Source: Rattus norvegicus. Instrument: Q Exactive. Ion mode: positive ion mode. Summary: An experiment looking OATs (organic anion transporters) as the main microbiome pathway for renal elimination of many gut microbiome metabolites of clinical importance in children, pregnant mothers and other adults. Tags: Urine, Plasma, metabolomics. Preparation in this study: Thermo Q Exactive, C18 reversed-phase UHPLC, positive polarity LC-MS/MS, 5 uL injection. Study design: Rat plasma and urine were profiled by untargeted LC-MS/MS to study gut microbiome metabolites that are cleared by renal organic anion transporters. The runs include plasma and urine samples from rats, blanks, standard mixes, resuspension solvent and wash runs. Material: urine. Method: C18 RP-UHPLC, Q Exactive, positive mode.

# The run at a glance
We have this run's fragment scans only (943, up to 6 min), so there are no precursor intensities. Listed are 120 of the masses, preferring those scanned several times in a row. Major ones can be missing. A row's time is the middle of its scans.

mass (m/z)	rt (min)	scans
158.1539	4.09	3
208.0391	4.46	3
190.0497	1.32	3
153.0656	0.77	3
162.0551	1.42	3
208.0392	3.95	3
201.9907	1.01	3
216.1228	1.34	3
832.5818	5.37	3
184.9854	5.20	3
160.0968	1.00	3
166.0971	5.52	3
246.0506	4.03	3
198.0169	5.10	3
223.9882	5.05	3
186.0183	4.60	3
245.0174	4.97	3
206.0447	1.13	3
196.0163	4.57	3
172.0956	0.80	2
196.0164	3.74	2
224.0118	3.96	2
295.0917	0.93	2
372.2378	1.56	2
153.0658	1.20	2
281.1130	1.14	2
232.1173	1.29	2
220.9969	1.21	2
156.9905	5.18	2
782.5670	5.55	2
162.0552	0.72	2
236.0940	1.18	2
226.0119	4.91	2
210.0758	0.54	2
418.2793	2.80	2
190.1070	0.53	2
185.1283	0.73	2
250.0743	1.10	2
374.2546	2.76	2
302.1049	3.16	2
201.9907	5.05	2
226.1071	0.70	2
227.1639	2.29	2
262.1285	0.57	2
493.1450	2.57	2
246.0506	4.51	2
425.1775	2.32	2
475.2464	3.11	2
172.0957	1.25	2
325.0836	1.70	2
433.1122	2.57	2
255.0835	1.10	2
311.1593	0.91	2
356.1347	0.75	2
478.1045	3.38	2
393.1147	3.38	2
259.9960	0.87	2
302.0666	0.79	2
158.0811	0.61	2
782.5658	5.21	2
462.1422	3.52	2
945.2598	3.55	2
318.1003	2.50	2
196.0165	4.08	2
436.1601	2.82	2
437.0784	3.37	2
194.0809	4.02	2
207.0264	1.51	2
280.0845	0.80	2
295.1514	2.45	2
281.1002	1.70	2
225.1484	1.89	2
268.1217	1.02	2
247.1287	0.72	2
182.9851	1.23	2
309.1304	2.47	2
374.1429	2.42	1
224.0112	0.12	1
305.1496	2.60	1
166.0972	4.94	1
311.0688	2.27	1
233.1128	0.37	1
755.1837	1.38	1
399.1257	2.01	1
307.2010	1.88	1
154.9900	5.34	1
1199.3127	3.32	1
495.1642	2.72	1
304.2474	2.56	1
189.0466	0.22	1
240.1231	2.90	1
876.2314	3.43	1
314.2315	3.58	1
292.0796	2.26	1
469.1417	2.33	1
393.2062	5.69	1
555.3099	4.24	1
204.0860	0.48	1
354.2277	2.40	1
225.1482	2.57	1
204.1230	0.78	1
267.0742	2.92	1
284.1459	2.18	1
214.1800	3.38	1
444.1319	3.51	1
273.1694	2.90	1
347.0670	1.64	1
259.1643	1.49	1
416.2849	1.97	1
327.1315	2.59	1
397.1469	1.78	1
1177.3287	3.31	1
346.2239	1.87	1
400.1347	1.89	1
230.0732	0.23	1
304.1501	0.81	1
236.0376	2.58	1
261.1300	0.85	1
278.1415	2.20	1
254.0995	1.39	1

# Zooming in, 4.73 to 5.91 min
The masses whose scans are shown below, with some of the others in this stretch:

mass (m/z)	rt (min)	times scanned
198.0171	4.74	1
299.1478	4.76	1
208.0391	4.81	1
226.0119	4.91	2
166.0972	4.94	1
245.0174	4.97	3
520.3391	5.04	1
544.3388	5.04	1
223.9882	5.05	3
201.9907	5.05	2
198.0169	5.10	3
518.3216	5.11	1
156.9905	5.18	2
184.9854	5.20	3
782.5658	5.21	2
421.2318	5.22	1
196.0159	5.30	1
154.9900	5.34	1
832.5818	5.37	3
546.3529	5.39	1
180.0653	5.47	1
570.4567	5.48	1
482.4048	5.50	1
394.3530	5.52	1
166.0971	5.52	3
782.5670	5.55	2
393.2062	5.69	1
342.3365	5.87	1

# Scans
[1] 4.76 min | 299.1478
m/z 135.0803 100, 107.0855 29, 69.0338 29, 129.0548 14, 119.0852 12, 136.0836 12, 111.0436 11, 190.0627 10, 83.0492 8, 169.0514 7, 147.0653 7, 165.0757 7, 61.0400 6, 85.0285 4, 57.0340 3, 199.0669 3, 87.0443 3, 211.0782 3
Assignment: C15H23O6+; most likely C15H22O6 as [M+H]+. No structure assigned.
Peak formulas, by exact mass:
165.0757 C6H13O5+ (C9H10O lost)
147.0653 C6H11O4+ (C9H12O2 lost)
135.0803 C9H11O+ (C6H12O5 lost)
129.0548 C6H9O3+ (C9H14O3 lost)
119.0852 C9H11+ (C6H12O6 lost)
111.0436 C6H7O2+ (C9H16O4 lost)
107.0855 C8H11+ (C7H12O6 lost)
83.0492 C5H7O+
69.0338 C4H5O+
Ranked candidates for C15H22O6 [M+H]+:
Cc1ccc(C2OCC(O)C(C(O)C(O)CO)O2)cc1C, p=14%
Cc1ccc(C2OC(CO)C(O)C(C(O)CO)O2)cc1C, p=11%
Cc1ccc(C2OCC(O)C(C(O)C(O)CO)O2)c(C)c1, p=5%
not listed, p=70%

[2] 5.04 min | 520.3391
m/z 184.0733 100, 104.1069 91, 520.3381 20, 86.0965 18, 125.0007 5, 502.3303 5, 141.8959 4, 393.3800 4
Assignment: LPC 18:2, C26H50NO7P, [M+H]+; lysophosphatidylcholine by its class-specific fragments.
Peak formulas, by exact mass:
520.3381 C26H51NO7P+ (precursor)
502.3303 C26H49NO6P+ (H2O lost)
184.0733 C5H15NO4P+
125.0007 C2H6O4P+
104.1069 C5H14NO+
86.0965 C5H12N+

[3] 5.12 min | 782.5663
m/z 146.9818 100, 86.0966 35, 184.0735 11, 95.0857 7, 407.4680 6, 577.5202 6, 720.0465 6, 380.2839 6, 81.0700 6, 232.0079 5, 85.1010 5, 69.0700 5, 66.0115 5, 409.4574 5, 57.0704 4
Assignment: Probably PC 34:1, C42H82NO8P, as [M+Na]+.
Peak formulas, by exact mass:
577.5202 C37H69O4+
146.9818 C2H5NaO4P+
95.0857 C7H11+
86.0966 C5H12N+
85.1010 C6H13+
81.0700 C6H9+
69.0700 C5H9+
57.0704 C4H9+

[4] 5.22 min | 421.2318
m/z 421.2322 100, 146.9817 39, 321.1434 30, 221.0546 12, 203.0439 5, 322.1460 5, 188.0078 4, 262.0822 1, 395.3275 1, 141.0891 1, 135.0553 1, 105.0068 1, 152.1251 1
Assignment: C18H39NaO7P+; most likely C18H39O7P as [M+Na]+. No structure assigned. Class: Organic phosphoric acids and derivatives.
Peak formulas, by exact mass:
421.2322 C18H39NaO7P+ (precursor)
321.1434 C12H27NaO6P+ (C6H12O lost)
221.0546 C6H15NaO5P+
203.0439 C6H13NaO4P+
146.9817 C2H5NaO4P+
Ranked candidates for C18H39O7P [M+Na]+:
Tri(butoxyethyl)phosphate, CCCCOCCOP(=O)(OCCOCCCC)OCCOCCCC, p=17%
not listed, p=83%

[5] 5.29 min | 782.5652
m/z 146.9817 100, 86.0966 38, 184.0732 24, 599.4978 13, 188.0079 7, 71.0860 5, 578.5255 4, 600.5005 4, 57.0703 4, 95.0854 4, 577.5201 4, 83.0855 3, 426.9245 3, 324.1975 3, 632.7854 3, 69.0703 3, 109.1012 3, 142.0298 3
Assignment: [M+Na]+ of PC 34:1, C42H82NO8P.
Peak formulas, by exact mass:
599.4978 C37H68NaO4+ (C5H14NO4P lost)
188.0079 C4H8NNaO4P+
146.9817 C2H5NaO4P+
86.0966 C5H12N+
71.0860 C5H11+
57.0703 C4H9+

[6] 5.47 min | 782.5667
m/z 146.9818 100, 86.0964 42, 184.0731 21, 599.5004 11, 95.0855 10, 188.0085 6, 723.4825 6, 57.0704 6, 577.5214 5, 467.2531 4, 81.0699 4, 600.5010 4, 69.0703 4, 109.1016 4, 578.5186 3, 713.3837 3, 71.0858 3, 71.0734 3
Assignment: [M+Na]+ of PC 34:1, C42H82NO8P.
Peak formulas, by exact mass:
467.2531 C23H41NaO6P+
188.0085 C4H8NNaO4P+
146.9818 C2H5NaO4P+
95.0855 C7H11+
86.0964 C5H12N+
81.0699 C6H9+
57.0704 C4H9+

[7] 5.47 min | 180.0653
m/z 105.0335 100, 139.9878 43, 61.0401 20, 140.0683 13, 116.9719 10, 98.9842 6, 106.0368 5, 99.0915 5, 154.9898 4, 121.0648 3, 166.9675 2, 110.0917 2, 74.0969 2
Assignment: The ion is C9H10NO3+.
Peak formulas, by exact mass:
105.0335 C7H5O+ (C2H5NO2 lost)

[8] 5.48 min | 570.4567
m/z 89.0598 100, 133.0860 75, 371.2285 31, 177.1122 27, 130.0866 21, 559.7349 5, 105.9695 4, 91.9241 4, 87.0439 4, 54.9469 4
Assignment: The ion is C29H64NO9+. Class: Organooxygen compounds.
Peak formulas, by exact mass:
371.2285 C16H35O9+ (C13H29N lost)
177.1122 C8H17O4+
133.0860 C6H13O3+
89.0598 C4H9O2+

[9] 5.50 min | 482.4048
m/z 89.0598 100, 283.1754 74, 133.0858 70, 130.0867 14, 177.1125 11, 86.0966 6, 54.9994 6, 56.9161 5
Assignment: C25H56NO7+; most likely C25H52O7 as [M+NH4]+. No structure assigned. Class: Organooxygen compounds.
Peak formulas, by exact mass:
283.1754 C12H27O7+ (C13H29N lost)
Ranked candidates for C25H52O7 [M+NH4]+:
CCCCCCCCCCCCCOCCOCCOCCOCCOCCOCCO, p=28%
CCCCCCCCCCCC(C)OCCOCCOCCOCCOCCOCCO (in silico), p=6%
not listed, p=66%

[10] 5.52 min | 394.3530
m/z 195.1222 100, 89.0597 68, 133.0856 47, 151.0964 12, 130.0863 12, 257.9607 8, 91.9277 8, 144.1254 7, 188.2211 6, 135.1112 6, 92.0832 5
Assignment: C21H48NO5+; most likely C21H44O5 as [M+NH4]+. No structure assigned.
Peak formulas, by exact mass:
195.1222 C8H19O5+ (C13H29N lost)
151.0964 C6H15O4+
Ranked candidates for C21H44O5 [M+NH4]+:
2-[2-[2-(2-tridecoxyethoxy)ethoxy]ethoxy]ethanol, CCCCCCCCCCCCCOCCOCCOCCOCCO, p=13%
2-[2-[2-(2-tridecan-7-yloxyethoxy)ethoxy]ethoxy]ethanol, CCCCCCC(CCCCCC)OCCOCCOCCOCCO, p=6%
CCCCCCCCCCCC(C)OCCOCCOCCOCCO (in silico), p=4%
not listed, p=77%

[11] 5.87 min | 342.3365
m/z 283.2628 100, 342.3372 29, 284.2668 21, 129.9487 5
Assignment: The ion is C21H44NO2+. Class: Organonitrogen compounds.
Peak formulas, by exact mass:
342.3372 C21H44NO2+ (precursor)
283.2628 C18H35O2+ (C3H9N lost)

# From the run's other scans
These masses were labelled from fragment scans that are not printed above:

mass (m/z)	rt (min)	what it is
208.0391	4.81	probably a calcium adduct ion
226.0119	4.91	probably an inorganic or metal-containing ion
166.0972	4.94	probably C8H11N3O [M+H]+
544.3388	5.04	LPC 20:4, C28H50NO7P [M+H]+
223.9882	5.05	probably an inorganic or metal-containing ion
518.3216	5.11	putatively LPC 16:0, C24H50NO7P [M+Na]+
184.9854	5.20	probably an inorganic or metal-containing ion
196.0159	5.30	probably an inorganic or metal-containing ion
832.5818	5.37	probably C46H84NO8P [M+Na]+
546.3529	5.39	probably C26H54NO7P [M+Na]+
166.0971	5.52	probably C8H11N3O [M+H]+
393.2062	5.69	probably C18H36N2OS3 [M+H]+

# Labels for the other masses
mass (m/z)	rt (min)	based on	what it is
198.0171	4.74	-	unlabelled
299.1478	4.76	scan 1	probably C15H22O6 [M+H]+
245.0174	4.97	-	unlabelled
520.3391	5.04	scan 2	LPC 18:2, C26H50NO7P [M+H]+
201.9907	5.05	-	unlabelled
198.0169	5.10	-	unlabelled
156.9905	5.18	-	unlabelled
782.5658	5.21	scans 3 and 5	likely PC 34:1, C42H82NO8P [M+Na]+
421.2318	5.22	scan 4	probably C18H39O7P [M+Na]+
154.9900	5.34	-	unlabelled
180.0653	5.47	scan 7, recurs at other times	C9H10NO3+ (perhaps background, or a peak's tail)
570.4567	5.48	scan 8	C29H64NO9+
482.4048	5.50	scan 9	probably C25H52O7 [M+NH4]+
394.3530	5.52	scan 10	probably C21H44O5 [M+NH4]+
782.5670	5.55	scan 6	PC 34:1, C42H82NO8P [M+Na]+
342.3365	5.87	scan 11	C21H44NO2+